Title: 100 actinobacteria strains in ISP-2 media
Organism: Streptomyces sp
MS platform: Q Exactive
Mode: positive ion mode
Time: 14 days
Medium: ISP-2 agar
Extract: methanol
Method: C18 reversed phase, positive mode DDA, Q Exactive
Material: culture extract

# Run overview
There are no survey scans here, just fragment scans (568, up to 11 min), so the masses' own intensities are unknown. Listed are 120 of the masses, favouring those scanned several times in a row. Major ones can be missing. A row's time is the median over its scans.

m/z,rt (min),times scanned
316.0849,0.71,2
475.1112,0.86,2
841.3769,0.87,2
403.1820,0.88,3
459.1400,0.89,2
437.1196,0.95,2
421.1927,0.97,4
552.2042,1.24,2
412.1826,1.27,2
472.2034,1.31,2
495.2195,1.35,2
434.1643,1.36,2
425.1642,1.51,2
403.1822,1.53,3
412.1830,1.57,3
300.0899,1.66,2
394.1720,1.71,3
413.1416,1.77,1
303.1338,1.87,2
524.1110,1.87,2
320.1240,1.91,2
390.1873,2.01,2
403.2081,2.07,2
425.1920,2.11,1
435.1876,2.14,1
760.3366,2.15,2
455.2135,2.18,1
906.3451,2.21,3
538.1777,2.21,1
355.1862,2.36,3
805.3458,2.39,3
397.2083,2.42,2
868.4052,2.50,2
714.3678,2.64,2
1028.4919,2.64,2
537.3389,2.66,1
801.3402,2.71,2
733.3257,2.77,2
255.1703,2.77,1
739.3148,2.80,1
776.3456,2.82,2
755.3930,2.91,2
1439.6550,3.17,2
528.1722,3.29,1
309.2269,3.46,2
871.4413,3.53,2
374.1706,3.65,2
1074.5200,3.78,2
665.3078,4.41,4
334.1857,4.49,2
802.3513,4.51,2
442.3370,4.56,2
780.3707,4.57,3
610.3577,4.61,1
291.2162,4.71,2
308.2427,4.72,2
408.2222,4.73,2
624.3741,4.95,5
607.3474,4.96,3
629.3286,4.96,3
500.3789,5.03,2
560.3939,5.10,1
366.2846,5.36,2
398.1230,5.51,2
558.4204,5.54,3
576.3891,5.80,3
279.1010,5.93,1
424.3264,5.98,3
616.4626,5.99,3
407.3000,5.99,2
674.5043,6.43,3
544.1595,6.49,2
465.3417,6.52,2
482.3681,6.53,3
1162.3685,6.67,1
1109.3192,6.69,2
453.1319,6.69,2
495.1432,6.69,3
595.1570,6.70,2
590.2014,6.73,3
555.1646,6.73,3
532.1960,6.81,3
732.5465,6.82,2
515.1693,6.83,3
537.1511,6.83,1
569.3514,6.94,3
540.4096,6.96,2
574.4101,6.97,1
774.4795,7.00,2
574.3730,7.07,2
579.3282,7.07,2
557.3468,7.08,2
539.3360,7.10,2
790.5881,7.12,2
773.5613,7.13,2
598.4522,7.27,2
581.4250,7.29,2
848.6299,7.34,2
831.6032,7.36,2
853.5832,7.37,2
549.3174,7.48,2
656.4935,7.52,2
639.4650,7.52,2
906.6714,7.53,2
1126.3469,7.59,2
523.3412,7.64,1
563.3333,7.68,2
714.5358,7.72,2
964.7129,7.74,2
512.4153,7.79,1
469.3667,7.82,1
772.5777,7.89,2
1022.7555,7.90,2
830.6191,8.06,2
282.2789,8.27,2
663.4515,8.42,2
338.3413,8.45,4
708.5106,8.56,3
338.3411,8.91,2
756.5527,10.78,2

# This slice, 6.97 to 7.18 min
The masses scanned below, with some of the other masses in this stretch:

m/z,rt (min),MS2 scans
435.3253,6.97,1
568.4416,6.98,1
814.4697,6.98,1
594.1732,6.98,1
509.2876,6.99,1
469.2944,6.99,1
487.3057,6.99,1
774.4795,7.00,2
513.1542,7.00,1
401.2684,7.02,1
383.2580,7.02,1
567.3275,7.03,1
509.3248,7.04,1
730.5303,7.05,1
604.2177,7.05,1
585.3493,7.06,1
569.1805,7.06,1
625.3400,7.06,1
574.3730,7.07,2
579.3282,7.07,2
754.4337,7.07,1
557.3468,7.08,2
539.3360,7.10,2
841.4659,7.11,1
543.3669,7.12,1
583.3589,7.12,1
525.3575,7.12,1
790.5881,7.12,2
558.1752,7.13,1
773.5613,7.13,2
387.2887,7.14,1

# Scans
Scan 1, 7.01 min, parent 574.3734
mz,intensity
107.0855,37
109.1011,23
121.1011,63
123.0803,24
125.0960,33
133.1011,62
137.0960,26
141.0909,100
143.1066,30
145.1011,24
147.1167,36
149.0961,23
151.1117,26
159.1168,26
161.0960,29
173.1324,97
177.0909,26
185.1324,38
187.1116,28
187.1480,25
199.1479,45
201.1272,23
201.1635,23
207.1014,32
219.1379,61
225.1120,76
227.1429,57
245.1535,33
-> Likely formula C33H48O7 ([M+NH4]+, ion C33H52NO7+). Estimated probability 0.96.
Candidates for C33H48O7 [M+NH4]+, with the chance of each: Kazusamycin, CCC(C=CC1OC(=O)C=CC1C)=CC(C)CC=CC(C)=CC(CO)C(=O)C(C)C(O)C(C)CC(C)=CC(=O)O, p=0.10; globostellatic acid C, COC(C=CC(C)=CC=CC(C)=C1C(=O)CC2C1(C)CCC1C2(C)CCC(OC(C)=O)C1(C)C(=O)O)C(C)(C)O, p=0.04; something else, p=0.86
Annotated peaks: 107.0855 C8H11+; 109.1011 C8H13+; 121.1011 C9H13+; 125.0960 C8H13O+; 133.1011 C10H13+; 137.0960 C9H13O+; 141.0909 C8H13O2+; 143.1066 C8H15O2+; 145.1011 C11H13+; 147.1167 C11H15+; 149.0961 C10H13O+; 151.1117 C10H15O+; 159.1168 C12H15+; 161.0960 C11H13O+; 173.1324 C13H17+; 177.0909 C11H13O2+; 185.1324 C14H17+; 187.1116 C13H15O+; 187.1480 C14H19+; 199.1479 C15H19+; 201.1272 C14H17O+; 201.1635 C15H21+; 207.1014 C12H15O3+; 219.1379 C14H19O2+; 225.1120 C12H17O4+; 227.1429 C16H19O+; 245.1535 C16H21O2+

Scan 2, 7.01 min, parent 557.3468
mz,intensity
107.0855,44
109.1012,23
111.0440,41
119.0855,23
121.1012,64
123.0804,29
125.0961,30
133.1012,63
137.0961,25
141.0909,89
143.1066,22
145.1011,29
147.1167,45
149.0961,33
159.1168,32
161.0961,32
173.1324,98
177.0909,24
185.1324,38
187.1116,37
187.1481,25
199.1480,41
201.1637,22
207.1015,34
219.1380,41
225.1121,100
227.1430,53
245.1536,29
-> [M+H]+ of C33H48O7; a weak lead is Kazusamycin, CCC(C=CC1OC(=O)C=CC1C)=CC(C)CC=CC(C)=CC(CO)C(=O)C(C)C(O)C(C)CC(C)=CC(=O)O or something close to it. Estimated probability 0.50.
Candidates for C33H48O7 [M+H]+, with the chance of each: Kazusamycin, CCC(C=CC1OC(=O)C=CC1C)=CC(C)CC=CC(C)=CC(CO)C(=O)C(C)C(O)C(C)CC(C)=CC(=O)O, p=0.10; something else, p=0.90
Annotated peaks: 107.0855 C8H11+; 109.1012 C8H13+; 111.0440 C6H7O2+; 119.0855 C9H11+; 121.1012 C9H13+; 125.0961 C8H13O+; 133.1012 C10H13+; 137.0961 C9H13O+; 141.0909 C8H13O2+; 143.1066 C8H15O2+; 145.1011 C11H13+; 147.1167 C11H15+; 149.0961 C10H13O+; 159.1168 C12H15+; 161.0961 C11H13O+; 173.1324 C13H17+; 177.0909 C11H13O2+; 185.1324 C14H17+; 187.1116 C13H15O+; 187.1481 C14H19+; 199.1480 C15H19+; 201.1637 C15H21+; 207.1015 C12H15O3+; 219.1380 C14H19O2+; 225.1121 C12H17O4+; 227.1430 C16H19O+; 245.1536 C16H21O2+

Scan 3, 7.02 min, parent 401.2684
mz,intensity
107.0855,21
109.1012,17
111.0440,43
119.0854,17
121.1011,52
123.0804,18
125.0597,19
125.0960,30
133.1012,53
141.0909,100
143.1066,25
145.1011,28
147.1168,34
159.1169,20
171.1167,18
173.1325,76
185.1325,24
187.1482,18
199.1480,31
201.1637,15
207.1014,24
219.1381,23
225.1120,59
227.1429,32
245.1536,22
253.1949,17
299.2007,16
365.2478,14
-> Composition C25H37O4+; not identified further. Estimated probability 1.00.
Annotated peaks: 107.0855 C8H11+; 109.1012 C8H13+; 111.0440 C6H7O2+; 119.0854 C9H11+; 121.1011 C9H13+; 125.0597 C7H9O2+; 125.0960 C8H13O+; 133.1012 C10H13+; 141.0909 C8H13O2+; 143.1066 C8H15O2+; 145.1011 C11H13+; 147.1168 C11H15+; 159.1169 C12H15+; 171.1167 C13H15+; 173.1325 C13H17+; 185.1325 C14H17+; 187.1482 C14H19+; 199.1480 C15H19+; 201.1637 C15H21+; 207.1014 C12H15O3+; 219.1381 C14H19O2+; 225.1120 C12H17O4+; 227.1429 C16H19O+; 245.1536 C16H21O2+; 253.1949 C19H25+; 299.2007 C20H27O2+; 365.2478 C25H33O2+ (loss of 2 H2O)

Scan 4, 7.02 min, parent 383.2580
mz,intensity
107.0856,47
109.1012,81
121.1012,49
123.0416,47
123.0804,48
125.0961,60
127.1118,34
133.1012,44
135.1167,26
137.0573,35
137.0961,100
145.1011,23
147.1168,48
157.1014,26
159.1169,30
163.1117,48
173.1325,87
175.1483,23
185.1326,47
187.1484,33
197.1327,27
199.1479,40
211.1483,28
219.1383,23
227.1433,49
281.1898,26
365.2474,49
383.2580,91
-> Composition C25H35O3+; not identified further. Estimated probability 0.99.
Annotated peaks: 107.0856 C8H11+; 109.1012 C8H13+; 121.1012 C9H13+; 125.0961 C8H13O+; 127.1118 C8H15O+; 133.1012 C10H13+; 135.1167 C10H15+; 137.0961 C9H13O+; 145.1011 C11H13+; 147.1168 C11H15+; 157.1014 C12H13+; 159.1169 C12H15+; 163.1117 C11H15O+; 173.1325 C13H17+; 175.1483 C13H19+; 185.1326 C14H17+; 187.1484 C14H19+; 197.1327 C15H17+; 199.1479 C15H19+; 211.1483 C16H19+; 219.1383 C14H19O2+; 227.1433 C16H19O+; 281.1898 C20H25O+; 365.2474 C25H33O2+ (loss of H2O); 383.2580 C25H35O3+ precursor

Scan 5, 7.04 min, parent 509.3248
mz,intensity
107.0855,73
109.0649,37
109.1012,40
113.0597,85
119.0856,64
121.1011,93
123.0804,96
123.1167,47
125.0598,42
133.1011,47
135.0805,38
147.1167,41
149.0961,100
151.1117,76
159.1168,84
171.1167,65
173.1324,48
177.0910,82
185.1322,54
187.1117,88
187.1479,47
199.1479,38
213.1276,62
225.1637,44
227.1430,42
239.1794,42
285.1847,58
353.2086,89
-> By mass alone: 173.1324 C13H17+, 171.1167 C13H15+, 159.1168 C12H15+, 147.1167 C11H15+, 133.1011 C10H13+, 125.0598 C7H9O2+, 123.1167 C9H15+, 121.1011 C9H13+, 119.0856 C9H11+, 109.1012 C8H13+, 109.0649 C7H9O+, 107.0855 C8H11+. Ranked ion formulas (unconfirmed): C32H45O5+ 0.38. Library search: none.

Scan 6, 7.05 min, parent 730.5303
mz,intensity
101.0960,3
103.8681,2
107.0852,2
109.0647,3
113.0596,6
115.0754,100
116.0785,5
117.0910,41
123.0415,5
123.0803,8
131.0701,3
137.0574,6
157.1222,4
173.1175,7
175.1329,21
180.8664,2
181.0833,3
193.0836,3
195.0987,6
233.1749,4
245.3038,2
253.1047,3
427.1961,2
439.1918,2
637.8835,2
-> Likely formula C36H72O13 ([M+NH4]+, ion C36H76NO13+). Estimated probability 0.73.
Candidates for C36H72O13 [M+NH4]+, with the chance of each: CC(O)COC(C)COC(C)COC(C)COC(C)COC(C)COC(C)COC(C)COC(C)COC(C)COC(C)COCC1CO1 (in silico), p=0.11; something else, p=0.89
Annotated peaks: 113.0596 C6H9O2+; 115.0754 C6H11O2+; 117.0910 C6H13O2+; 157.1222 C9H17O2+; 173.1175 C9H17O3+; 175.1329 C9H19O3+

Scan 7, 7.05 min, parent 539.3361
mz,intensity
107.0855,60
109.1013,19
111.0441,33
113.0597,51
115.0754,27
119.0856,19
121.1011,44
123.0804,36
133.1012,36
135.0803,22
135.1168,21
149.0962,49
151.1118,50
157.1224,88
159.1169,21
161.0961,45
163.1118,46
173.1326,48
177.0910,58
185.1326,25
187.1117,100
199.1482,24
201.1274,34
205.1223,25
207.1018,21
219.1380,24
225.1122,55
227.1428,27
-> Composition C33H47O6+; not identified further. Another ion of the same compound would help confirm this. Estimated probability 0.94.
Annotated peaks: 107.0855 C8H11+; 109.1013 C8H13+; 111.0441 C6H7O2+; 113.0597 C6H9O2+; 115.0754 C6H11O2+; 119.0856 C9H11+; 121.1011 C9H13+; 133.1012 C10H13+; 135.0803 C9H11O+; 135.1168 C10H15+; 149.0962 C10H13O+; 151.1118 C10H15O+; 157.1224 C9H17O2+; 159.1169 C12H15+; 161.0961 C11H13O+; 163.1118 C11H15O+; 173.1326 C13H17+; 177.0910 C11H13O2+; 185.1326 C14H17+; 187.1117 C13H15O+; 199.1482 C15H19+; 201.1274 C14H17O+; 205.1223 C13H17O2+; 207.1018 C12H15O3+; 219.1380 C14H19O2+; 225.1122 C12H17O4+; 227.1428 C16H19O+

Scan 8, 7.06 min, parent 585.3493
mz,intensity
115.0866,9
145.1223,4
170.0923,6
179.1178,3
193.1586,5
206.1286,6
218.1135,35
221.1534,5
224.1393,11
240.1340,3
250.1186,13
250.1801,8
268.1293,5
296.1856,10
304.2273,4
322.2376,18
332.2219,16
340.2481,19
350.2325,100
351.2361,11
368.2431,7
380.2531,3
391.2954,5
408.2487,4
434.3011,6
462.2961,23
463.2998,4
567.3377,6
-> By mass alone: 170.0923 C7H12N3O2+, 115.0866 C5H11N2O+. Ranked ion formulas (unconfirmed): C28H49N4O9+ 0.37. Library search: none.

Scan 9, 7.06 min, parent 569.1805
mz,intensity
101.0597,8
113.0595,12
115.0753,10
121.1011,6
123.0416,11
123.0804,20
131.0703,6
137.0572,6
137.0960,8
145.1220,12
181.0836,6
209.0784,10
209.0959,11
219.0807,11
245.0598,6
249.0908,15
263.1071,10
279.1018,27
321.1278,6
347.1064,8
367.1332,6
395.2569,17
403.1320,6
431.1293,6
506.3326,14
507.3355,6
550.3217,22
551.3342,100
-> By mass alone: 131.0703 C6H11O3+, 121.1011 C9H13+, 101.0597 C5H9O2+. Formula: undetermined. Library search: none.

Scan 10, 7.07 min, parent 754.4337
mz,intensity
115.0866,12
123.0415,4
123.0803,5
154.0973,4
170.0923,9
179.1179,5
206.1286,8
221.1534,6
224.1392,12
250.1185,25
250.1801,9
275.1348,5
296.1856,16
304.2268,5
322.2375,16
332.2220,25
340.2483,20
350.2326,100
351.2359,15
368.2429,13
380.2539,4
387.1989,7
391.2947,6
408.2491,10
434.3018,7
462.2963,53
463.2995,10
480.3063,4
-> By mass alone: 170.0923 C7H12N3O2+, 115.0866 C5H11N2O+. Formula: undetermined. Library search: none.

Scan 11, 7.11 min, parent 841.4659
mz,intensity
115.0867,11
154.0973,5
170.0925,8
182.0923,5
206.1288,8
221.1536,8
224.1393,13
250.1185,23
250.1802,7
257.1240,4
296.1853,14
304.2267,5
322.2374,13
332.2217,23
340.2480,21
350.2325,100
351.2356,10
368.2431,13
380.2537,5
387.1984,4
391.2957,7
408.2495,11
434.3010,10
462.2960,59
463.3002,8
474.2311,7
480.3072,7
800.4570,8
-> Likely CCC(C)CC1CCC(O)(C(C)(O)C(=O)NC2C(=O)N3NCCCC3C(=O)N(O)C(C)C(=O)NCC(=O)N3NCCCC3C(=O)N(O)C(C)C(=O)OC2C(C)C)OC1C or a close isomer (C38H64N8O13, [M+H]+). Estimated probability 0.73.
Annotated peaks: 115.0867 C5H11N2O+; 154.0973 C7H12N3O+; 170.0925 C7H12N3O2+; 182.0923 C8H12N3O2+; 206.1288 C11H16N3O+; 221.1536 C14H21O2+; 224.1393 C11H18N3O2+; 250.1185 C12H16N3O3+; 250.1802 C15H24NO2+; 296.1853 C16H26NO4+; 304.2267 C19H30NO2+; 322.2374 C19H32NO3+; 332.2217 C20H30NO3+; 391.2957 C23H39N2O3+

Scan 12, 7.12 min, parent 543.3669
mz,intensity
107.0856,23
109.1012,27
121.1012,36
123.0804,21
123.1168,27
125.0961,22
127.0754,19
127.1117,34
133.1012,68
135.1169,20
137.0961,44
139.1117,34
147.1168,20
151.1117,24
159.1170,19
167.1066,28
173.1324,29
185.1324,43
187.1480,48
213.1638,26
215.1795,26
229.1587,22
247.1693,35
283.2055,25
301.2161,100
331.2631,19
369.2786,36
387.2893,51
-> Composition C33H51O6+; not identified further. Estimated probability 0.98.
Annotated peaks: 107.0856 C8H11+; 109.1012 C8H13+; 121.1012 C9H13+; 123.1168 C9H15+; 125.0961 C8H13O+; 127.0754 C7H11O2+; 127.1117 C8H15O+; 133.1012 C10H13+; 135.1169 C10H15+; 137.0961 C9H13O+; 139.1117 C9H15O+; 147.1168 C11H15+; 151.1117 C10H15O+; 159.1170 C12H15+; 167.1066 C10H15O2+; 173.1324 C13H17+; 185.1324 C14H17+; 187.1480 C14H19+; 213.1638 C16H21+; 215.1795 C16H23+; 229.1587 C16H21O+; 247.1693 C16H23O2+; 283.2055 C20H27O+; 301.2161 C20H29O2+; 331.2631 C22H35O2+; 369.2786 C25H37O2+; 387.2893 C25H39O3+

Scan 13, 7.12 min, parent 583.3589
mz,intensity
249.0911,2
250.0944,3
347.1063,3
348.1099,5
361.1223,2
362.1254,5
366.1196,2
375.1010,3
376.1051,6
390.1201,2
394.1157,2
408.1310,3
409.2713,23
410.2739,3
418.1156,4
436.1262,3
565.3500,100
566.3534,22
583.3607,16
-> Mass differences fit H2O to 565.3500. Ranked ion formulas (unconfirmed): C30H51N2O9+ 0.56. Top candidate: [M+H]+ of C30H50N2O9. Assuming C30H51N2O9+: assigned ions: 565.3500 C30H49N2O8+, 409.2713 C22H37N2O5+. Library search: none.

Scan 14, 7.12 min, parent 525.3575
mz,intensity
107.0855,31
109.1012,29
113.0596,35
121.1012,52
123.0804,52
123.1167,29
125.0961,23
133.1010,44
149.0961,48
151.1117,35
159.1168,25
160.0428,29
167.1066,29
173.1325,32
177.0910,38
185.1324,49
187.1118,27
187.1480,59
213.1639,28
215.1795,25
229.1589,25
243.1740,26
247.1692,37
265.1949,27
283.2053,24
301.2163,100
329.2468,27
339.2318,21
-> Composition C33H49O5+; not identified further. Another ion of the same compound would help confirm this. Estimated probability 0.96.
Annotated peaks: 107.0855 C8H11+; 109.1012 C8H13+; 113.0596 C6H9O2+; 121.1012 C9H13+; 123.1167 C9H15+; 125.0961 C8H13O+; 133.1010 C10H13+; 149.0961 C10H13O+; 151.1117 C10H15O+; 159.1168 C12H15+; 167.1066 C10H15O2+; 173.1325 C13H17+; 177.0910 C11H13O2+; 185.1324 C14H17+; 187.1118 C13H15O+; 187.1480 C14H19+; 213.1639 C16H21+; 215.1795 C16H23+; 229.1589 C16H21O+; 243.1740 C17H23O+; 247.1692 C16H23O2+; 265.1949 C20H25+; 283.2053 C20H27O+; 301.2163 C20H29O2+; 329.2468 C22H33O2+; 339.2318 C23H31O2+

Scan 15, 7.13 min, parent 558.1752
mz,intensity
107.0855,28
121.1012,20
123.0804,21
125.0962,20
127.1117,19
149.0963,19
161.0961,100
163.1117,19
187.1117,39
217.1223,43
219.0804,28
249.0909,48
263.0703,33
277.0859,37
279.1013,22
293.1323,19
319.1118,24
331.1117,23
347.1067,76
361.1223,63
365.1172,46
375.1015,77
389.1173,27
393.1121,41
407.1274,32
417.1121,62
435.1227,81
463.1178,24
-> By mass alone: 149.0963 C10H13O+, 125.0962 C8H13O+, 121.1012 C9H13+, 107.0855 C8H11+. Ranked ion formulas (unconfirmed): C31H28NO9+ 0.44. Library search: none.

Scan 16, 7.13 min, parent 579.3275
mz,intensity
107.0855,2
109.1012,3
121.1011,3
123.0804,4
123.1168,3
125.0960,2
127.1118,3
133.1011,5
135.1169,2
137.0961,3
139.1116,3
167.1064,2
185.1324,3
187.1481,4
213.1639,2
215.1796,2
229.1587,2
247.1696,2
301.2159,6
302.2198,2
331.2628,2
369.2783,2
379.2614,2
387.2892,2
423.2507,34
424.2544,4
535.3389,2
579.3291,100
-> Elutes with scan 2, and the two masses fit one molecule, C33H48O7, as [M+H]+ there and [M+Na]+ here. The ion is then C33H48NaO7+.
Candidates for C33H48O7 [M+Na]+, with the chance of each: Kazusamycin, CCC(C=CC1OC(=O)C=CC1C)=CC(C)CC=CC(C)=CC(CO)C(=O)C(C)C(O)C(C)CC(C)=CC(=O)O, p=0.28; CCC(C=CC1CC(C)=CC(=O)O1)=CC(C)CC=CC(C)=CC(CO)C(=O)C(C)C(O)C(C)CC(C)=CC(=O)O, p=0.09; CCC(C=CC1CC(C)=CC(=O)O1)=CC(C)CC(C)=CC=CC(CO)C(=O)C(C)C(O)C(C)CC(C)=CC(=O)O, p=0.03; something else, p=0.60
Annotated peaks: 107.0855 C8H11+; 109.1012 C8H13+; 121.1011 C9H13+; 123.1168 C9H15+; 125.0960 C8H13O+; 127.1118 C8H15O+; 133.1011 C10H13+; 135.1169 C10H15+; 137.0961 C9H13O+; 139.1116 C9H15O+; 167.1064 C10H15O2+; 185.1324 C14H17+; 187.1481 C14H19+; 213.1639 C16H21+; 215.1796 C16H23+; 229.1587 C16H21O+; 247.1696 C16H23O2+; 301.2159 C20H29O2+; 331.2628 C22H35O2+; 387.2892 C25H39O3+; 535.3389 C32H48NaO5+ (loss of CO2); 579.3291 C33H48NaO7+ precursor

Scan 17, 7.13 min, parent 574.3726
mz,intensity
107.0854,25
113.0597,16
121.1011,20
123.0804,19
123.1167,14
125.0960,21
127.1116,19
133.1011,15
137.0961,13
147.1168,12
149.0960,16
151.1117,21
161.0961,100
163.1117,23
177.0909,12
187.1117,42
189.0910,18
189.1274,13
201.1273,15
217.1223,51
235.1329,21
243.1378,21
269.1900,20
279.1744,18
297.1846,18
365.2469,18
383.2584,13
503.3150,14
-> Likely formula C33H48O7 ([M+NH4]+, ion C33H52NO7+). This scan alone may not settle the call. Estimated probability 0.85.
Candidates for C33H48O7 [M+NH4]+, with the chance of each: Kazusamycin, CCC(C=CC1OC(=O)C=CC1C)=CC(C)CC=CC(C)=CC(CO)C(=O)C(C)C(O)C(C)CC(C)=CC(=O)O, p=0.08; globostellatic acid C, COC(C=CC(C)=CC=CC(C)=C1C(=O)CC2C1(C)CCC1C2(C)CCC(OC(C)=O)C1(C)C(=O)O)C(C)(C)O, p=0.03; something else, p=0.89
Annotated peaks: 107.0854 C8H11+; 113.0597 C6H9O2+; 121.1011 C9H13+; 123.1167 C9H15+; 125.0960 C8H13O+; 127.1116 C8H15O+; 133.1011 C10H13+; 137.0961 C9H13O+; 147.1168 C11H15+; 149.0960 C10H13O+; 151.1117 C10H15O+; 161.0961 C11H13O+; 163.1117 C11H15O+; 177.0909 C11H13O2+; 187.1117 C13H15O+; 189.0910 C12H13O2+; 189.1274 C13H17O+; 201.1273 C14H17O+; 217.1223 C14H17O2+; 235.1329 C14H19O3+; 243.1378 C16H19O2+; 269.1900 C19H25O+; 279.1744 C20H23O+; 297.1846 C20H25O2+; 365.2469 C25H33O2+; 383.2584 C25H35O3+; 503.3150 C33H43O4+

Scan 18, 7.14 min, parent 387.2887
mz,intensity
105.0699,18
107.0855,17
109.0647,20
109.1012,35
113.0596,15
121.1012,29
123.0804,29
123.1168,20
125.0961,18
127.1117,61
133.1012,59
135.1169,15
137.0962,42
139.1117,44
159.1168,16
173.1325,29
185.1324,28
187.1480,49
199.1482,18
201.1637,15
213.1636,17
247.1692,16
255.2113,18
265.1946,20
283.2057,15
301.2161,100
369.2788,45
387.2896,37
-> Composition C25H39O3+; not identified further. Estimated probability 0.99.
Annotated peaks: 105.0699 C8H9+; 107.0855 C8H11+; 109.0647 C7H9O+; 109.1012 C8H13+; 113.0596 C6H9O2+; 121.1012 C9H13+; 123.1168 C9H15+; 125.0961 C8H13O+; 127.1117 C8H15O+; 133.1012 C10H13+; 135.1169 C10H15+; 137.0962 C9H13O+; 139.1117 C9H15O+; 159.1168 C12H15+; 173.1325 C13H17+; 185.1324 C14H17+; 187.1480 C14H19+; 199.1482 C15H19+; 201.1637 C15H21+; 213.1636 C16H21+; 247.1692 C16H23O2+; 255.2113 C19H27+; 283.2057 C20H27O+; 301.2161 C20H29O2+ (loss of C5H10O); 369.2788 C25H37O2+ (loss of H2O); 387.2896 C25H39O3+ precursor

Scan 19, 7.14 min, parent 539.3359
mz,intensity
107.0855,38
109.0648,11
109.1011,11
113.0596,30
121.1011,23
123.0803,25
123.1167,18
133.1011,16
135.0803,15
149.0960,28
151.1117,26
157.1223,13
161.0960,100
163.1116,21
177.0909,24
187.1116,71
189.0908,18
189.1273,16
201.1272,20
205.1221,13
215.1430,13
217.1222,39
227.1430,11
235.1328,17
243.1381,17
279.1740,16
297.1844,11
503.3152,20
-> Mass differences fit 2 H2O to 503.3152. Ranked ion formulas (unconfirmed): C33H47O6+ 0.76; C26H52O9P+ 0.15. Assuming C33H47O6+: assigned product ions: 503.3152 C33H43O4+, 297.1844 C20H25O2+, 279.1740 C20H23O+, 243.1381 C16H19O2+, 235.1328 C14H19O3+, 227.1430 C16H19O+, 217.1222 C14H17O2+, 215.1430 C15H19O+, 205.1221 C13H17O2+, 201.1272 C14H17O+, 189.1273 C13H17O+, 189.0908 C12H13O2+, 187.1116 C13H15O+, 177.0909 C11H13O2+, 163.1116 C11H15O+, 161.0960 C11H13O+, 157.1223 C9H17O2+, 151.1117 C10H15O+, 149.0960 C10H13O+, 135.0803 C9H11O+, 133.1011 C10H13+, 123.1167 C9H15+, 121.1011 C9H13+, 113.0596 C6H9O2+, 109.1011 C8H13+, 109.0648 C7H9O+, 107.0855 C8H11+. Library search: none.

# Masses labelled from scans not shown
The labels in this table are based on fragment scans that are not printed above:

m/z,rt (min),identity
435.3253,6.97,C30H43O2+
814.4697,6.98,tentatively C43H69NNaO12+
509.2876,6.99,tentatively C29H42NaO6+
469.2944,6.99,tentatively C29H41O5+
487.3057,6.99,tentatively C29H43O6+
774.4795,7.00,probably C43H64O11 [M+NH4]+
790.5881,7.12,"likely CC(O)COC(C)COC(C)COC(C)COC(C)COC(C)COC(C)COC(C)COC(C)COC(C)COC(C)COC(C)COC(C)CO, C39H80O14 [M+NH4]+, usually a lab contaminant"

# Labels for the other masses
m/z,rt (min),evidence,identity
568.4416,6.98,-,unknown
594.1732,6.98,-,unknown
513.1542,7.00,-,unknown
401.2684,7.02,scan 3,C25H37O4+
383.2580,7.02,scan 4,C25H35O3+
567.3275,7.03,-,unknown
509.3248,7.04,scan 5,unknown
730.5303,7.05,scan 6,probably C36H72O13 [M+NH4]+
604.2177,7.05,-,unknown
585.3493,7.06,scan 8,unknown
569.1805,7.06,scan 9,unknown
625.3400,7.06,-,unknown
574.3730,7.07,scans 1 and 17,probably C33H48O7 [M+NH4]+
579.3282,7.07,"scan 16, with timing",probably [M+Na]+ of the molecule that gives 557.3468 (tentatively Kazusamycin or an isomer)
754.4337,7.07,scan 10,unknown
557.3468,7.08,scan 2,"tentatively Kazusamycin or an isomer, C33H48O7 [M+H]+"
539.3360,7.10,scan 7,probably C33H47O6+
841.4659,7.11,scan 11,"likely CCC(C)CC1CCC(O)(C(C)(O)C(=O)NC2C(=O)N3NCCCC3C(=O)N(O)C(C)C(=O)NCC(=O)N3NCCCC3C(=O)N(O)C(C)C(=O)OC2C(C)C)OC1C or an isomer, C38H64N8O13 [M+H]+"
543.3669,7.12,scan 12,C33H51O6+
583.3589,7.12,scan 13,unknown
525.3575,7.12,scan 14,probably C33H49O5+
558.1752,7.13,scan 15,unknown
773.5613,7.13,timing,"probably [M+H]+ of the molecule that gives 790.5881 (C39H80O14), usually a lab contaminant"
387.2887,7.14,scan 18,C25H39O3+

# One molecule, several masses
- At 7.08 min, 2 masses probably come from one molecule, tentatively Kazusamycin or an isomer (C33H48O7): 557.3468 [M+H]+ and 579.3282 [M+Na]+.
- At 7.12 min, 2 masses probably come from one molecule, likely CC(O)COC(C)COC(C)COC(C)COC(C)COC(C)COC(C)COC(C)COC(C)COC(C)COC(C)COC(C)COC(C)CO (C39H80O14), usually a lab contaminant: 790.5881 [M+NH4]+ and 773.5613 [M+H]+.